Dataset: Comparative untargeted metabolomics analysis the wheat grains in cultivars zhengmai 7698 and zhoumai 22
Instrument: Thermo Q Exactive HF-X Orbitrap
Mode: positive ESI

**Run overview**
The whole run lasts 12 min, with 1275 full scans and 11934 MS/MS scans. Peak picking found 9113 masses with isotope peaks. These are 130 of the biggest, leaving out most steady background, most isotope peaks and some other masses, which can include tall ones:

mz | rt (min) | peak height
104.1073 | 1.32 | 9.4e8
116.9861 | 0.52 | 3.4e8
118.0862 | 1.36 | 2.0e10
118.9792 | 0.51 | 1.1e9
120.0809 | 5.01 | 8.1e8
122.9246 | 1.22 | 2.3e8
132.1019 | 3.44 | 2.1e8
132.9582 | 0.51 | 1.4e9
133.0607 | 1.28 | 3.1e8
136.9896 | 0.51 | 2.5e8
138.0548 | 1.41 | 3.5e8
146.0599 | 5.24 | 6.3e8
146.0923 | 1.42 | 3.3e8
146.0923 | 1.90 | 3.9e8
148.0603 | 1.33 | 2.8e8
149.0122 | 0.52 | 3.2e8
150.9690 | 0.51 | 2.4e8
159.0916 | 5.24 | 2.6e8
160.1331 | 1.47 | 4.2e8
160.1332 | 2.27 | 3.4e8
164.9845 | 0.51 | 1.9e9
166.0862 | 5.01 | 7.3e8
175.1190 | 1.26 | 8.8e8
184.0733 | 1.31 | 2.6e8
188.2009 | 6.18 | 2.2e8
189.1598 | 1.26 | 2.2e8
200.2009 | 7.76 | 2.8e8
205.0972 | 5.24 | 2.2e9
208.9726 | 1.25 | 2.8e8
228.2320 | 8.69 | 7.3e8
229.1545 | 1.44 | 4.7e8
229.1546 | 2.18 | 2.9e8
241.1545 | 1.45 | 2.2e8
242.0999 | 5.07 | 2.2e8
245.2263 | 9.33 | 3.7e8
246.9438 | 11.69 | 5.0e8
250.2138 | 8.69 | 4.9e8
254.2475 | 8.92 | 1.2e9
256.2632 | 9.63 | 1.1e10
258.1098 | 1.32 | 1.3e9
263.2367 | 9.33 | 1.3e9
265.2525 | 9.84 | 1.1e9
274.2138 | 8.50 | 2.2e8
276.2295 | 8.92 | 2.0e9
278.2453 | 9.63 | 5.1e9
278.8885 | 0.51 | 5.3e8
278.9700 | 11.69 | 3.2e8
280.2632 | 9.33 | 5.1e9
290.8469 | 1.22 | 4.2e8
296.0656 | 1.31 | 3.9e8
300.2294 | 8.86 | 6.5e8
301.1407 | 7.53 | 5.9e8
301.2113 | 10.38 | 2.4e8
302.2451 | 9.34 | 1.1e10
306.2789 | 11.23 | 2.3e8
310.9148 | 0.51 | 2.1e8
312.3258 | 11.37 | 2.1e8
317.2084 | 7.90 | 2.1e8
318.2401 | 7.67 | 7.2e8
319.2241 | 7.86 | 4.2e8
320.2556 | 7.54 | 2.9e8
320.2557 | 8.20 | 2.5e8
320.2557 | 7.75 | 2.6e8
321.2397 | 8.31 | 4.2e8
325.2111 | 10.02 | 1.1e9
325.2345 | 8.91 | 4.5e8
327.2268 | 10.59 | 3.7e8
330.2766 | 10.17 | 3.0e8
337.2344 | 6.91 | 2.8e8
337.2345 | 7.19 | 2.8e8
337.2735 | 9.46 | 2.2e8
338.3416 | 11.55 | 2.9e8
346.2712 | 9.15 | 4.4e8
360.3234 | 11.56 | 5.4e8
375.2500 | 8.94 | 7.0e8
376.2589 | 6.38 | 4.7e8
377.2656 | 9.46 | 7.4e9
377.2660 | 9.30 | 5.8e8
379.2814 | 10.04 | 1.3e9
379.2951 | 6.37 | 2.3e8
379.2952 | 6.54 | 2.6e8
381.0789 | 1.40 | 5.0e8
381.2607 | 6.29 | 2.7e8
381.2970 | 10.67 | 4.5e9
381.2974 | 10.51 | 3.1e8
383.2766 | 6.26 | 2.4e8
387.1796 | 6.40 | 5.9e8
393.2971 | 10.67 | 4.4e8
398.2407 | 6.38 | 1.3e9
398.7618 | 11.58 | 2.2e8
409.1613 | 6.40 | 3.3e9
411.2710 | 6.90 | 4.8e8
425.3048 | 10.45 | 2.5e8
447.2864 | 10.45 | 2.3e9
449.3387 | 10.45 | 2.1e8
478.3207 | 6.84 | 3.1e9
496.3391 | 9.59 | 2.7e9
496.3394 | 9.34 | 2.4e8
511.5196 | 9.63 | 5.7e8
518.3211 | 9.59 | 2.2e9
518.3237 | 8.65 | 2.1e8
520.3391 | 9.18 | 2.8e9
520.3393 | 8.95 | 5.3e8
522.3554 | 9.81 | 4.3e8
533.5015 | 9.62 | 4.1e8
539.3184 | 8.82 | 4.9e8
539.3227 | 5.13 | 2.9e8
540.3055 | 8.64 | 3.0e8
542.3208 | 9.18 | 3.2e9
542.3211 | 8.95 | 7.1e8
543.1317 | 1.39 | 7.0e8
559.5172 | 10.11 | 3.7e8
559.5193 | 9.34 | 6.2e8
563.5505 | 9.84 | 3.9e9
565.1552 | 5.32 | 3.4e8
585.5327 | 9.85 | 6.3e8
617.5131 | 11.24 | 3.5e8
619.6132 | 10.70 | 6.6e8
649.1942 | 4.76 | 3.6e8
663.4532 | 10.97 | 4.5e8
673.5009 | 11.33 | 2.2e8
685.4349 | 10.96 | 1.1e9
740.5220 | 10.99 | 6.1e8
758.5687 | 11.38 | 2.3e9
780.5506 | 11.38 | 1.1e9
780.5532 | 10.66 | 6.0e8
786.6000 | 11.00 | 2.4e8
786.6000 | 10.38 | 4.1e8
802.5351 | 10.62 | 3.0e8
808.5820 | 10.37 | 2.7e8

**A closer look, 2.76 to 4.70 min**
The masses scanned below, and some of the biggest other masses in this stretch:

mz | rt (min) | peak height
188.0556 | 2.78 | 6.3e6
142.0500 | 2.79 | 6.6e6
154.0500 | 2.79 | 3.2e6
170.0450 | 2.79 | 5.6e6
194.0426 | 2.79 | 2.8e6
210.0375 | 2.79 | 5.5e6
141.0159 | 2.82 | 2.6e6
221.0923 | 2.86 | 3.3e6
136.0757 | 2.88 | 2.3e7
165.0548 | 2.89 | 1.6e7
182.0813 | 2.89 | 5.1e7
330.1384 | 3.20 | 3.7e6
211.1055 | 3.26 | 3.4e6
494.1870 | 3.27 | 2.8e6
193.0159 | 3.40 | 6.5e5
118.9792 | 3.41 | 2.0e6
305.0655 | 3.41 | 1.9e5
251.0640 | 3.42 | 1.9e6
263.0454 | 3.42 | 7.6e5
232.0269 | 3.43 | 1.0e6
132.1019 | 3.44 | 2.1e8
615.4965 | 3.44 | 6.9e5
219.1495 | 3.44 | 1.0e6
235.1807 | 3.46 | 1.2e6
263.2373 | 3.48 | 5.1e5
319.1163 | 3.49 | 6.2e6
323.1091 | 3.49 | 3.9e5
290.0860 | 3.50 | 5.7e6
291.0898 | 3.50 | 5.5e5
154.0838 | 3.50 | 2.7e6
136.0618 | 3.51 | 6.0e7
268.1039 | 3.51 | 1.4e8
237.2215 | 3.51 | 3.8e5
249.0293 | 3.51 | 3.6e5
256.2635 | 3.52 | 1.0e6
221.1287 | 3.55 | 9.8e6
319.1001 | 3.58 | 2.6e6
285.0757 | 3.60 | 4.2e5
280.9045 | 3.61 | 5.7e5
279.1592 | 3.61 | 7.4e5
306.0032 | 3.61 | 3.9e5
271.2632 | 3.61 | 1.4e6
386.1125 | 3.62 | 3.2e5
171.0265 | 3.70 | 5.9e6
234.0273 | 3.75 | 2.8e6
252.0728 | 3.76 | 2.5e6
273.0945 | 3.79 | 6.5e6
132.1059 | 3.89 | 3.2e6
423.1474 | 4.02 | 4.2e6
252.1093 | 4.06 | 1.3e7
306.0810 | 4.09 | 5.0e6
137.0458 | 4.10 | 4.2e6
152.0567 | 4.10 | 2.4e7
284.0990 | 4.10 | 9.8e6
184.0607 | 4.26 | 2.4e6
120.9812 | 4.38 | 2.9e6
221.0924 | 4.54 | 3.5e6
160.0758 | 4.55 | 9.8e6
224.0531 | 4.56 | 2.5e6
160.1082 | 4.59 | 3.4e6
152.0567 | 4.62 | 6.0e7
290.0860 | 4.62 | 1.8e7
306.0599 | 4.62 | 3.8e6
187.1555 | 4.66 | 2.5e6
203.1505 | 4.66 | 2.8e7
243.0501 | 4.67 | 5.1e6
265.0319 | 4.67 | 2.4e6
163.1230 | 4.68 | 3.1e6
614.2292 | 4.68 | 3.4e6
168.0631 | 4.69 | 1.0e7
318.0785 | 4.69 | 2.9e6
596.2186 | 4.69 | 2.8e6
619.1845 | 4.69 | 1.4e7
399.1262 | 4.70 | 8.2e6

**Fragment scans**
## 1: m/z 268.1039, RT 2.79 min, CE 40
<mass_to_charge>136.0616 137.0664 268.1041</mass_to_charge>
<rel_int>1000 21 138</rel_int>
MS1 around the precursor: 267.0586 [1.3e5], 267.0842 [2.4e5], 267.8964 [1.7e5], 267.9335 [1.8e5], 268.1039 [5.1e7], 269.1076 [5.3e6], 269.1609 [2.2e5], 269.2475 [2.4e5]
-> [M+H]+ of C10H13N5O4, probably Adenosine, Nc1ncnc2c1ncn2C1OC(CO)C(O)C1O. Confidence 0.75.
Structure candidates for C10H13N5O4 [M+H]+, most likely first: 0.75 Adenosine, Nc1ncnc2c1ncn2C1OC(CO)C(O)C1O | 0.25 none of these
Annotated peaks: 136.0616 C5H6N5+ protonated adenine | 268.1041 C10H14N5O4+ precursor

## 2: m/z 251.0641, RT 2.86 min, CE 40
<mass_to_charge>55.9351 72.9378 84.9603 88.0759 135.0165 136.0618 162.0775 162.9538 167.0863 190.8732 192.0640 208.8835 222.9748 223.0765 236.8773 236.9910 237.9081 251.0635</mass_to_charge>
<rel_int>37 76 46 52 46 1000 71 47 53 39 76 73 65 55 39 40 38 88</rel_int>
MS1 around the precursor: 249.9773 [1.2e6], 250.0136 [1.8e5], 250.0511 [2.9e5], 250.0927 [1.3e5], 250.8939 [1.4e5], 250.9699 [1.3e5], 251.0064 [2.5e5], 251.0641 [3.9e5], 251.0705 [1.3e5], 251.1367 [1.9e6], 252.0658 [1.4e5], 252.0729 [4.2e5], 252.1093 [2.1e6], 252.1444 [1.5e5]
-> Small ions: 88.0759 C4H10NO+. The spectrum may be mixed.

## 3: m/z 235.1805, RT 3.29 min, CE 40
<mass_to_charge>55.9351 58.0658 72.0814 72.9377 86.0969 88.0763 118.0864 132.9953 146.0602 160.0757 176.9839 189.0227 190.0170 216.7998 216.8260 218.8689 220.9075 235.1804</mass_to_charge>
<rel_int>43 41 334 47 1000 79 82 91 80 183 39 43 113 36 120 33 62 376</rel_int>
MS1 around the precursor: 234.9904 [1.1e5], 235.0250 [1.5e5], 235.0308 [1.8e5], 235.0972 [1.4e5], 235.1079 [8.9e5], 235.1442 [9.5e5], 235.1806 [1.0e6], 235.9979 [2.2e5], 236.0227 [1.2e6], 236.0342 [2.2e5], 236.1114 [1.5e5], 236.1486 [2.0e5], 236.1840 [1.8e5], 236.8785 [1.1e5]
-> C14H23N2O+; most likely C14H22N2O as [M+H]+. No structure assigned. Confidence 0.87. The spectrum may be mixed.
Annotated peaks: 58.0658 C3H8N+ | 72.0814 C4H10N+ | 86.0969 C5H12N+ | 88.0763 C4H10NO+ | 235.1804 C14H23N2O+ precursor

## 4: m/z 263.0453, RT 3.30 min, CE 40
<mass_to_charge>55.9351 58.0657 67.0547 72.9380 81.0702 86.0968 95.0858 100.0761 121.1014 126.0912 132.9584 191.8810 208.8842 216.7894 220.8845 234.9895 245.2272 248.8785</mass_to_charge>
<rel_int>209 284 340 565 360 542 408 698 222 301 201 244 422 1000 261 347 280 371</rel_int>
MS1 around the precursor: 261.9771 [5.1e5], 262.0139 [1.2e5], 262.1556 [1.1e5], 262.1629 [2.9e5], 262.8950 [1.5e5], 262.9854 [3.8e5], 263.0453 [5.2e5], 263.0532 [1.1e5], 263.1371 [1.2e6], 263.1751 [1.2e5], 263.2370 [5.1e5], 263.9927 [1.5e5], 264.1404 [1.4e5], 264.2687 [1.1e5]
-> Small ions: 100.0761 C5H10NO+, 81.0702 C6H9+, 67.0547 C5H7+, 58.0657 C3H8N+. The spectrum may be mixed.

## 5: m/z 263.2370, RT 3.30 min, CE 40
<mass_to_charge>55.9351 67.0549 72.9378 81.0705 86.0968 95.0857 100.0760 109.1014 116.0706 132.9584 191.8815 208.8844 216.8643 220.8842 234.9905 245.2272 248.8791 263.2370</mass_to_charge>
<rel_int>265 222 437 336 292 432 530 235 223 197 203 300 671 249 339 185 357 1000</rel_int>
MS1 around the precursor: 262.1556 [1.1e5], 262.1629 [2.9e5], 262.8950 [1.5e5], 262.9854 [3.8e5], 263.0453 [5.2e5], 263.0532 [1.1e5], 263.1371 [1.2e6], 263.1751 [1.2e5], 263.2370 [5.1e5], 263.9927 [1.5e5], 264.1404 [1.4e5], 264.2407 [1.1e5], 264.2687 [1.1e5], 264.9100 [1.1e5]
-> Small ions: 109.1014 C8H13+, 95.0857 C7H11+, 81.0705 C6H9+, 67.0549 C5H7+. The spectrum may be mixed.

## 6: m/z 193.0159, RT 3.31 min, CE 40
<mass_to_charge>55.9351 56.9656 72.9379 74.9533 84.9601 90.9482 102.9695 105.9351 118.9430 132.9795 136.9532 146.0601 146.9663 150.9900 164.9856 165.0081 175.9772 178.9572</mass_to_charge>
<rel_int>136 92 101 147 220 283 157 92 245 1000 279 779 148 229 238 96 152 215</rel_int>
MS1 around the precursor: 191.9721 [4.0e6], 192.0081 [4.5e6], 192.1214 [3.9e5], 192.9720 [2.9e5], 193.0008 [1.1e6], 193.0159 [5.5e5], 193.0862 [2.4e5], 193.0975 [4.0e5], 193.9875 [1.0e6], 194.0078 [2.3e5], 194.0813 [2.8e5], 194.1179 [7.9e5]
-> Reads as inorganic or metal-containing ion. Confidence 0.80. The spectrum may be mixed.

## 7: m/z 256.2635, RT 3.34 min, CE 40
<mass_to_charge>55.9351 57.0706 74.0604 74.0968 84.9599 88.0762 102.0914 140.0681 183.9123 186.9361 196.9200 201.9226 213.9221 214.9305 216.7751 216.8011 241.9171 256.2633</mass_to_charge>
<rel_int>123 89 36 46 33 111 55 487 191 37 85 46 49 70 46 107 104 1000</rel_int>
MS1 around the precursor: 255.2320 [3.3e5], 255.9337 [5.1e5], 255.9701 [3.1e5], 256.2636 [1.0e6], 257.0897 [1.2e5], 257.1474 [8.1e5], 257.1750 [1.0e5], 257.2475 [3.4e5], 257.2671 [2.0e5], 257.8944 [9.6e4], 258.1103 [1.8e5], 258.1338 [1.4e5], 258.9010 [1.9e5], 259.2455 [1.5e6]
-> C16H34NO+; most likely C16H33NO as [M+H]+. No structure assigned.

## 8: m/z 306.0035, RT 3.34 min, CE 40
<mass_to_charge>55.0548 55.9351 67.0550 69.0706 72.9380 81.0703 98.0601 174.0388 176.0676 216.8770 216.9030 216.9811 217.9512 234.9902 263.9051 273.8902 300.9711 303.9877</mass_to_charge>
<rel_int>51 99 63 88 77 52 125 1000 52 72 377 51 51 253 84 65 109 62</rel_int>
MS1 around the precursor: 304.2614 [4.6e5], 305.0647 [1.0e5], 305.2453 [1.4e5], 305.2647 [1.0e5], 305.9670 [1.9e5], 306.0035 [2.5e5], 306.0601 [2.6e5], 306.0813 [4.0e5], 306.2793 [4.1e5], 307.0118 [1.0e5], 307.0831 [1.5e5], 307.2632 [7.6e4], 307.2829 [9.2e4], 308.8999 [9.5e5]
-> Small ions: 98.0601 C5H8NO+, 81.0703 C6H9+, 69.0706 C5H9+, 67.0550 C5H7+, 55.0548 C4H7+. The spectrum may be mixed.

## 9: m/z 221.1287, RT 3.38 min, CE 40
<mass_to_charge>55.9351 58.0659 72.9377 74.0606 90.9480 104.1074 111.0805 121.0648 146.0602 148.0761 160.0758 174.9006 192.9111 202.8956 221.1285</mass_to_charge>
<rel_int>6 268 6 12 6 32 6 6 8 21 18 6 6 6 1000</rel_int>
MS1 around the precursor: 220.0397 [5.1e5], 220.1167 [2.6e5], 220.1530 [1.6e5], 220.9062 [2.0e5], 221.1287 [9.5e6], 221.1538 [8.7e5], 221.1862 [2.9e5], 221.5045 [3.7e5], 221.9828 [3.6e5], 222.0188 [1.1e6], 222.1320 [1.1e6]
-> C12H17N2O2+; most likely C12H16N2O2 as [M+H]+. No structure assigned. Confidence 0.81.
Structure candidates for C12H16N2O2 [M+H]+, most likely first: 0.46 O=c1cccc2n1CC1CC2CN(CO)C1 | 0.03 C[N+]1([O-])CC2CC(C1)c1cccc(=O)n1C2 | 0.51 none of these
Annotated peaks: 58.0659 C3H8N+ | 74.0606 C3H8NO+ | 148.0761 C9H10NO+ (C3H7NO lost) | 160.0758 C10H10NO+ (C2H7NO lost) | 221.1285 C12H17N2O2+ precursor

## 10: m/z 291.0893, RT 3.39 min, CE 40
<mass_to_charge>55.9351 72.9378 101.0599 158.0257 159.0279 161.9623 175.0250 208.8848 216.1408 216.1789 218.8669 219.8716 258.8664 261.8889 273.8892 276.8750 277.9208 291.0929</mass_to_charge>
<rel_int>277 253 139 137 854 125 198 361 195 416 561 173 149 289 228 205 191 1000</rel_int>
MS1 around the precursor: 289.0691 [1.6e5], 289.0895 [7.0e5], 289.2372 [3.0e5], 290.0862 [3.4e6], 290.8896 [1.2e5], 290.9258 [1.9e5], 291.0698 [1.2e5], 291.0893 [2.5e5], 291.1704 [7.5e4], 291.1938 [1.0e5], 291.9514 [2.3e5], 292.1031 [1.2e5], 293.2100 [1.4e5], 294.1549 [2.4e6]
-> Tentative composition C10H13N5NaO4+. What was isolated is the M+1 isotope of that ion. The spectrum may be mixed.

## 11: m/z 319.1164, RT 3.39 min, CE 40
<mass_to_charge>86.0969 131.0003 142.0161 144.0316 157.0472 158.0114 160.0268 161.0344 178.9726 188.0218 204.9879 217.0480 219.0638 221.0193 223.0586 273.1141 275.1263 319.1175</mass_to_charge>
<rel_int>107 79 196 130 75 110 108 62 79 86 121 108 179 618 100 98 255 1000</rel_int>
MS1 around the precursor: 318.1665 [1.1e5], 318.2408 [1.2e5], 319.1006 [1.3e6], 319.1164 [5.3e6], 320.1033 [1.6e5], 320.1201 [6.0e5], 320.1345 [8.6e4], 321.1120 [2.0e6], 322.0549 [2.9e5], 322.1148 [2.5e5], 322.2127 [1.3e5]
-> Neutral losses: CO2 to 275.1263. Small ions: 86.0969 C5H12N+. Commonly read as 86.0969 (leucine or isoleucine immonium), though other structures fit.

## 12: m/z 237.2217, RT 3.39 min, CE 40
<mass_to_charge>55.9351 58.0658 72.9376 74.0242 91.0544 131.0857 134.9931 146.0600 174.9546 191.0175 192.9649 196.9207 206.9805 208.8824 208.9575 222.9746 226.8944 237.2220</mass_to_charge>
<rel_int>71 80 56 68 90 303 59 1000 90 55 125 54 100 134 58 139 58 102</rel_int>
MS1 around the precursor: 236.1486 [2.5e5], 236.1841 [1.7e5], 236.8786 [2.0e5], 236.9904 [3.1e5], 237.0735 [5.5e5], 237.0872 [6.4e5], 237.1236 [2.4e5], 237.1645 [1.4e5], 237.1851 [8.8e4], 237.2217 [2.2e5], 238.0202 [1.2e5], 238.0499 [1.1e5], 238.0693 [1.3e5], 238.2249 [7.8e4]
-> No confident match or formula. The spectrum may be mixed.

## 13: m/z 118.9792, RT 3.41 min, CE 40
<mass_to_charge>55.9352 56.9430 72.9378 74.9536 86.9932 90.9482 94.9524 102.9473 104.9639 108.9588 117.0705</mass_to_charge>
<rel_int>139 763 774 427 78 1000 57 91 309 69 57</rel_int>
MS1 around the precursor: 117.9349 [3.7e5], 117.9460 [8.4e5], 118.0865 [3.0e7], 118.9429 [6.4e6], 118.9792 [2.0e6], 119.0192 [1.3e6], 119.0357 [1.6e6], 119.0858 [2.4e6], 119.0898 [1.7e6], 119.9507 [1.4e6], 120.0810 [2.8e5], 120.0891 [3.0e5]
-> Reads as inorganic or metal-containing ion. Confidence 0.80. The spectrum may be mixed.

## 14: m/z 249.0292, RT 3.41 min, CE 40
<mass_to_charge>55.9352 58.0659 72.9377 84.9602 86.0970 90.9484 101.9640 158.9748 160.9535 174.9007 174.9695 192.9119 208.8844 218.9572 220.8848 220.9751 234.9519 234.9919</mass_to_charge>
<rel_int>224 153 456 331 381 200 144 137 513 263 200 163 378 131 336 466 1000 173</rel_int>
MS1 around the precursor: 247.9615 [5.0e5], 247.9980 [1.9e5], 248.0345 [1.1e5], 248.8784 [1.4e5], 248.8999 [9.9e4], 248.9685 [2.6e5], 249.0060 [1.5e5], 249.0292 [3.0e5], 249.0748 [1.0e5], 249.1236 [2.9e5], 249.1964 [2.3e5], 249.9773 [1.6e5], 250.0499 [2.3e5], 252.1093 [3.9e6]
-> Reads as inorganic or metal-containing ion. Confidence 0.80. The spectrum may be mixed.

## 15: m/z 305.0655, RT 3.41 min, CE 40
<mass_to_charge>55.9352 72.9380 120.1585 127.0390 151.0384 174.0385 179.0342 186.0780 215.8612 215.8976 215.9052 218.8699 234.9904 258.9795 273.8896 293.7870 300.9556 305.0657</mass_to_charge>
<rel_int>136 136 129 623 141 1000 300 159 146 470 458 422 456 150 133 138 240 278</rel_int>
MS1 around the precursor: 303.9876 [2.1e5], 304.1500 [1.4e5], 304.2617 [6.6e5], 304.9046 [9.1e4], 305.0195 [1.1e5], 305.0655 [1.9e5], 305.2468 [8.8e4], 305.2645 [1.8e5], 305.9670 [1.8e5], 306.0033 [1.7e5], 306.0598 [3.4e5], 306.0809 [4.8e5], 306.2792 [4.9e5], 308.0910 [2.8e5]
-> Tentative composition C15H13O7+. The call may need more than this one scan. Much of the strong signal is not assigned to this ion. The spectrum may be mixed.

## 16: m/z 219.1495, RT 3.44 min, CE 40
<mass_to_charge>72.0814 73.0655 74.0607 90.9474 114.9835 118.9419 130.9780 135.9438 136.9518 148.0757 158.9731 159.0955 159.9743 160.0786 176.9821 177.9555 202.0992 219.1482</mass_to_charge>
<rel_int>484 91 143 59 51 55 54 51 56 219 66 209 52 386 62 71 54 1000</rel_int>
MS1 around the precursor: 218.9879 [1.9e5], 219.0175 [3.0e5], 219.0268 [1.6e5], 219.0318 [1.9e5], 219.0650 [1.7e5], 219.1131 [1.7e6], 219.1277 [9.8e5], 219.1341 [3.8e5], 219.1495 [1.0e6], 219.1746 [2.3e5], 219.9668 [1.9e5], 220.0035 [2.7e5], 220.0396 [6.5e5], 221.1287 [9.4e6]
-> Tentative composition C13H19N2O+. The spectrum may be mixed.

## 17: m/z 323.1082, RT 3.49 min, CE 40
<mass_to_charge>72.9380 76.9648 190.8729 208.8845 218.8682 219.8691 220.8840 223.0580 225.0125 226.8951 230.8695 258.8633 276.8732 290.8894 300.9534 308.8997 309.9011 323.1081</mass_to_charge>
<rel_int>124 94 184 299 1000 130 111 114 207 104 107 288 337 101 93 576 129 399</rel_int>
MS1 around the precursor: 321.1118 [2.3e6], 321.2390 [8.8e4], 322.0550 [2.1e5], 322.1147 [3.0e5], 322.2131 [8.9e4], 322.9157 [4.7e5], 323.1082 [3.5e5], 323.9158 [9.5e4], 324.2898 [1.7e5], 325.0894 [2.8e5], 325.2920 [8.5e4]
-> Tentative composition C10H16N6NaO5+. This ion alone may not settle the call. Much of the strong signal is not assigned to this ion. The spectrum may be mixed.

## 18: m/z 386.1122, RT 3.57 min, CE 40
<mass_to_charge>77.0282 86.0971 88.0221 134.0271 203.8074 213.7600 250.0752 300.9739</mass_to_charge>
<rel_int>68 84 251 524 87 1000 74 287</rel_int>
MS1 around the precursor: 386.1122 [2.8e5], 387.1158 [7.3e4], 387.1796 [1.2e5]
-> Tentative composition C14H20N5O6S+. Much of the strong signal is not assigned to this ion.

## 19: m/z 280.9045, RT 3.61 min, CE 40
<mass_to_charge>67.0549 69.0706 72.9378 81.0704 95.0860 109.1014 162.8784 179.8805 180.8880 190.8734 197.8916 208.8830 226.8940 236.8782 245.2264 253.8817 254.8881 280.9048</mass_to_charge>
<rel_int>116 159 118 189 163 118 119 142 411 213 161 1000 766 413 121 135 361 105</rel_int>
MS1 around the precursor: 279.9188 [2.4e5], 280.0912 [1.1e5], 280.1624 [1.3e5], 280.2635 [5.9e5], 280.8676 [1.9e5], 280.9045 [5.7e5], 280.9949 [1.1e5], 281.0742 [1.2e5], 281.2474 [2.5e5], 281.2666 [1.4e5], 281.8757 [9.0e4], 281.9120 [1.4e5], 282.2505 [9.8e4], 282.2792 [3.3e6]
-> Reads as inorganic or metal-containing ion. Confidence 0.80. The spectrum may be mixed.

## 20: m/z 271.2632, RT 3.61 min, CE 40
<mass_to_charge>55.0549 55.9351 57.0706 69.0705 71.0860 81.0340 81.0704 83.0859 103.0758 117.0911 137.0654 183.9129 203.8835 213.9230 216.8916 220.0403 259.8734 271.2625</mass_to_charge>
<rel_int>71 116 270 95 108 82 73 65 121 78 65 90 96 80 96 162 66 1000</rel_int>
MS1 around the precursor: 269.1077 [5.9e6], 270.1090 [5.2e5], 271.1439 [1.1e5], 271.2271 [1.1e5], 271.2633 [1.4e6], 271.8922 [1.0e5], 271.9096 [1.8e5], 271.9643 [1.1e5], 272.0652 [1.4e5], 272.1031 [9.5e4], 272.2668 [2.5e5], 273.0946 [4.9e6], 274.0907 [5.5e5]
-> The ion is C17H35O2+.

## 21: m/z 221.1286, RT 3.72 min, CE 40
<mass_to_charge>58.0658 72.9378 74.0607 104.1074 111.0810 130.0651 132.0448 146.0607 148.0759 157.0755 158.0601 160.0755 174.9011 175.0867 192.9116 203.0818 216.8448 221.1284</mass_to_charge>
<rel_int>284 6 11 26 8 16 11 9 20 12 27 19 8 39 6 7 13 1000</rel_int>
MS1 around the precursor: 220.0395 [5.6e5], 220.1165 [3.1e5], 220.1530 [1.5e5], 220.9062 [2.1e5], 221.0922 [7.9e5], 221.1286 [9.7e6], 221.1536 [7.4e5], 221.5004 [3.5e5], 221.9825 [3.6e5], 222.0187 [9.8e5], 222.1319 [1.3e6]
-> C12H17N2O2+; most likely C12H16N2O2 as [M+H]+. No structure assigned. Confidence 0.79.
Structure candidates for C12H16N2O2 [M+H]+, most likely first: 0.46 O=c1cccc2n1CC1CC2CN(CO)C1 | 0.03 C[N+]1([O-])CC2CC(C1)c1cccc(=O)n1C2 | 0.51 none of these
Annotated peaks: 58.0658 C3H8N+ | 130.0651 C9H8N+ (C3H9NO2 lost) | 148.0759 C9H10NO+ (C3H7NO lost) | 157.0755 C10H9N2+ | 158.0601 C10H8NO+ | 160.0755 C10H10NO+ (C2H7NO lost) | 175.0867 C10H11N2O+ (C2H6O lost) | 221.1284 C12H17N2O2+ precursor

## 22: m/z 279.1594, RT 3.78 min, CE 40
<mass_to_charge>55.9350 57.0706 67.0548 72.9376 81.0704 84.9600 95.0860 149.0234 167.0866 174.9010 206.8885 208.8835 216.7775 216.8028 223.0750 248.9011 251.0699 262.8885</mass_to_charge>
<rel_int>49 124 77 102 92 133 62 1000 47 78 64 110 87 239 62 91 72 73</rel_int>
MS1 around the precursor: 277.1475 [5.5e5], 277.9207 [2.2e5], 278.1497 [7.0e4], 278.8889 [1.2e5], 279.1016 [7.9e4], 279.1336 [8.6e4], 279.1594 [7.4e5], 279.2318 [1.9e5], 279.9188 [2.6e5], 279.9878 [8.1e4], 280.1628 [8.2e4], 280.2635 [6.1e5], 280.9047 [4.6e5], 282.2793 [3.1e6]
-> C16H23O4+; most likely C16H22O4 as [M+H]+. No structure assigned. Confidence 0.77.
Structure candidates for C16H22O4 [M+H]+, most likely first: 0.19 Dibutyl phthalate, CCCCOC(=O)c1ccccc1C(=O)OCCCC | 0.07 Diisobutyl phthalate, CC(C)COC(=O)c1ccccc1C(=O)OCC(C)C | 0.06 Octyl hydrogen phthalate, CCCCCCCCOC(=O)c1ccccc1C(=O)O | 0.68 none of these
Annotated peaks: 57.0706 C4H9+ | 67.0548 C5H7+ | 81.0704 C6H9+ | 95.0860 C7H11+ | 149.0234 C8H5O3+ | 167.0866 C13H11+

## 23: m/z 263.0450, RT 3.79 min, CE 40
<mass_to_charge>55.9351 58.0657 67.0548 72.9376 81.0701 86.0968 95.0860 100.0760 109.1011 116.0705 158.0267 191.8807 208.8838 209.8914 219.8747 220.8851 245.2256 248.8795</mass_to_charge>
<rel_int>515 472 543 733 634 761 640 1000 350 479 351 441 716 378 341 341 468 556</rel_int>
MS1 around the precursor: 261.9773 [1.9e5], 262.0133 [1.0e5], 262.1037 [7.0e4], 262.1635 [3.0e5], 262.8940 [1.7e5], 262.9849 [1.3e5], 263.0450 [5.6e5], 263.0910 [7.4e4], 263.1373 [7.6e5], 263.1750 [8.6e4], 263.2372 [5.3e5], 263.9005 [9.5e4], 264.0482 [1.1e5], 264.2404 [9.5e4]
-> Small ions: 116.0705 C5H10NO2+, 100.0760 C5H10NO+, 67.0548 C5H7+, 58.0657 C3H8N+. The spectrum may be mixed.

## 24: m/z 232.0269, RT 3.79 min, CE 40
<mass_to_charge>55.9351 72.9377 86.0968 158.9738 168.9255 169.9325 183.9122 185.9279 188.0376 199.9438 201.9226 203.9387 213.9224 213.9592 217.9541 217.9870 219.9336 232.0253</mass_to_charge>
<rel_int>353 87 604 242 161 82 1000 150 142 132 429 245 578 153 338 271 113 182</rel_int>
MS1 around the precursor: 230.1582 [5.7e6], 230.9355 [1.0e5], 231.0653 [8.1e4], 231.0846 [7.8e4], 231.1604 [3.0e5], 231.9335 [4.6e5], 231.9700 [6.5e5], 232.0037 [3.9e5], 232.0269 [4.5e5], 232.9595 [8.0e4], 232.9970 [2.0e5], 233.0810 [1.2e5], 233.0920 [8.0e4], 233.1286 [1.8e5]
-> Reads as inorganic or metal-containing ion. Confidence 0.80. The spectrum may be mixed.

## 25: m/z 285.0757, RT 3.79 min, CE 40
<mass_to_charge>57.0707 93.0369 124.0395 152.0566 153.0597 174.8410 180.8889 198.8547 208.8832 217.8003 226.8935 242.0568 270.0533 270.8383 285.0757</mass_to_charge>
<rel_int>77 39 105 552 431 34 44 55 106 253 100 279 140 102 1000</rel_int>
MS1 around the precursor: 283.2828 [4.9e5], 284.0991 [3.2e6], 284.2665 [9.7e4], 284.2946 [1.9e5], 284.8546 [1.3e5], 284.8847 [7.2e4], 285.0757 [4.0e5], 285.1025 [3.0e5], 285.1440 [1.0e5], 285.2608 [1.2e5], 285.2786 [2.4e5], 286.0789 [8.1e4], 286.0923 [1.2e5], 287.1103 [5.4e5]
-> Tentative composition C16H13O5+. The call may need more than this one scan. Much of the strong signal is not assigned to this ion. The spectrum may be mixed.

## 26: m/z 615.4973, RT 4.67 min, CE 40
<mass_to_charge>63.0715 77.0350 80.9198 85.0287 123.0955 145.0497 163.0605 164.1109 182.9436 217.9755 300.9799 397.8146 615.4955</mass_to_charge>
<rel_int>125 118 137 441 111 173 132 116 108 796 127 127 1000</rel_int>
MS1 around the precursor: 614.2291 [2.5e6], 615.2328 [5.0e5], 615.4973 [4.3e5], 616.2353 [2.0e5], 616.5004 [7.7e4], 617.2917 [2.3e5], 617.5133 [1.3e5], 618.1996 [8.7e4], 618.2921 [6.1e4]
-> Small ions: 163.0605 C6H11O5+, 85.0287 C4H5O2+. Commonly read as 163.0605 (hexose oxonium), though other structures fit. The spectrum may be mixed.

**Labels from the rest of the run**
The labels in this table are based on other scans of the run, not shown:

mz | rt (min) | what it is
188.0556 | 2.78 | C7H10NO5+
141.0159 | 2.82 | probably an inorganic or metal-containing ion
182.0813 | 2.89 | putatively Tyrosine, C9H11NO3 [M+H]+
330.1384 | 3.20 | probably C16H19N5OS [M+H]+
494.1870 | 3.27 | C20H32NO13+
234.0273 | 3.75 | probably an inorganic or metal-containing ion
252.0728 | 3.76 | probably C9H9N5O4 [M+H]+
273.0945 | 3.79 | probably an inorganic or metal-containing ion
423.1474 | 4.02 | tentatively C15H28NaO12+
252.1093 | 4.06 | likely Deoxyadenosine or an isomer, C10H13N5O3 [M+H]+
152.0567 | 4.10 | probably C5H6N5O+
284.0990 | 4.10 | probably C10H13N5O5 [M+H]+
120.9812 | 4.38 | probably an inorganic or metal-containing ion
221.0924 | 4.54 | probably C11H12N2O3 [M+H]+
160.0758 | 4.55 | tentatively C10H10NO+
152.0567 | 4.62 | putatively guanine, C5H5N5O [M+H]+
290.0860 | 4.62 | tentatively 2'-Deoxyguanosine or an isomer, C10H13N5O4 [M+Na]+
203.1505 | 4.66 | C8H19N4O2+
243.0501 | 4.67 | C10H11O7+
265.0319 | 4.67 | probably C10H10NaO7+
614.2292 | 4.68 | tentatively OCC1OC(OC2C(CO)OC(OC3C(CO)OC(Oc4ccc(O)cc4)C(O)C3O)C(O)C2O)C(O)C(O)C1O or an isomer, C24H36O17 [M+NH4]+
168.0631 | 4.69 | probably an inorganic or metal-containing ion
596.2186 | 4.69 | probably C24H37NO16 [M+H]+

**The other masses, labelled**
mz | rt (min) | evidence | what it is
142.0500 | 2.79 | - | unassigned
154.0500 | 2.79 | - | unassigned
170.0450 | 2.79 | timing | probably [M+H-H2O]+ of the molecule that gives 188.0556 (C7H9NO5)
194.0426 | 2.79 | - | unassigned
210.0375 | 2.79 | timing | probably [M+Na]+ of the molecule that gives 188.0556 (C7H9NO5)
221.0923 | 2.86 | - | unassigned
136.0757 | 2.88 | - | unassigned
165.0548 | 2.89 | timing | probably [M+H-NH3]+ of the molecule that gives 182.0813 (putatively Tyrosine)
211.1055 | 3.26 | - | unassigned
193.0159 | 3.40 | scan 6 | probably an inorganic or metal-containing ion
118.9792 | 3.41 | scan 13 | probably an inorganic or metal-containing ion
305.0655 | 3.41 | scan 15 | tentatively C15H13O7+ (the spectrum may be mixed)
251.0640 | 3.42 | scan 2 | unassigned
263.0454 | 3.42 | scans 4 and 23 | unassigned
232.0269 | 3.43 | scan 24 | probably an inorganic or metal-containing ion
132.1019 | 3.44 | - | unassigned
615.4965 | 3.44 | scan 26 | unassigned
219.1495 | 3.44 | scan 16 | tentatively C13H19N2O+ (the spectrum may be mixed)
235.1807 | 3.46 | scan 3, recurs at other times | probably C14H22N2O [M+H]+ (the spectrum may be mixed) (perhaps background, or a peak's tail)
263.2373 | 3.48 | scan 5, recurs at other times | unassigned (perhaps background, or a peak's tail)
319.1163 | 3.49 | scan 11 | unassigned
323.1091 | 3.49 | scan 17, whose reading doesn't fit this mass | unassigned
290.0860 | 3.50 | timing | probably [M+Na]+ of the molecule that gives 268.1039 (likely Adenosine)
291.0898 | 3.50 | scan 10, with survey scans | probably an isotope peak of 290.0860
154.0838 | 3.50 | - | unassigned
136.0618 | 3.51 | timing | probably an in-source fragment of the molecule that gives 268.1039 (likely Adenosine)
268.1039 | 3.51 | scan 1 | likely Adenosine, C10H13N5O4 [M+H]+
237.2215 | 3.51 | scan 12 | unassigned
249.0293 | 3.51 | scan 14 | probably an inorganic or metal-containing ion
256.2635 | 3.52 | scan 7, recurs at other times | probably C16H33NO [M+H]+ (perhaps background, or a peak's tail)
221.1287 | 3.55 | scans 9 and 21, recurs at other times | probably C12H16N2O2 [M+H]+ (perhaps background, or a peak's tail)
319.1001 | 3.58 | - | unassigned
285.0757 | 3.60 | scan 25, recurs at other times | tentatively C16H13O5+ (the spectrum may be mixed) (perhaps background, or a peak's tail)
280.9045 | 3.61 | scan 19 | probably an inorganic or metal-containing ion
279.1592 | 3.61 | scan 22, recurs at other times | probably C16H22O4 [M+H]+ (perhaps background, or a peak's tail)
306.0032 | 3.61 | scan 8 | unassigned
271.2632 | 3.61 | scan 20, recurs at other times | probably C17H35O2+ (perhaps background, or a peak's tail)
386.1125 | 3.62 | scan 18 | tentatively C14H20N5O6S+ (the spectrum may be mixed)
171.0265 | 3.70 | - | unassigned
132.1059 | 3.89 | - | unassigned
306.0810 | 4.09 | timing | probably [M+Na]+ of the molecule that gives 284.0990 (C10H13N5O5)
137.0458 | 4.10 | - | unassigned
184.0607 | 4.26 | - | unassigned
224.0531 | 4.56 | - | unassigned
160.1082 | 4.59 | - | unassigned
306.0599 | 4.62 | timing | probably [M+K]+ of the molecule that gives 290.0860 (tentatively 2'-Deoxyguanosine or an isomer)
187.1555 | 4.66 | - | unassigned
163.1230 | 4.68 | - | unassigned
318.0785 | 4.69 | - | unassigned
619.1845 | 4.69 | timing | probably [M+Na]+ of the molecule that gives 614.2292 (C24H36O17)
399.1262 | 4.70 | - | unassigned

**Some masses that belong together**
- At 2.78 min, 3 masses probably come from one molecule, C7H9NO5: 188.0556 [M+H]+, 210.0375 [M+Na]+ and 170.0450 [M+H-H2O]+.
- At 2.89 min, 2 masses probably come from one molecule, putatively Tyrosine (C9H11NO3): 182.0813 [M+H]+ and 165.0548 [M+H-NH3]+.
- At 3.51 min, 3 masses probably come from one molecule, likely Adenosine (C10H13N5O4): 268.1039 [M+H]+, 290.0860 [M+Na]+ and 136.0618 fragment.
- At 4.10 min, 2 masses probably come from one molecule, C10H13N5O5: 284.0990 [M+H]+ and 306.0810 [M+Na]+.
- At 4.62 min, 2 masses probably come from one molecule, tentatively 2'-Deoxyguanosine or an isomer (C10H13N5O4): 290.0860 [M+Na]+ and 306.0599 [M+K]+.
- At 4.68 min, 2 masses probably come from one molecule, tentatively OCC1OC(OC2C(CO)OC(OC3C(CO)OC(Oc4ccc(O)cc4)C(O)C3O)C(O)C2O)C(O)C(O)C1O or an isomer (C24H36O17): 614.2292 [M+NH4]+ and 619.1845 [M+Na]+.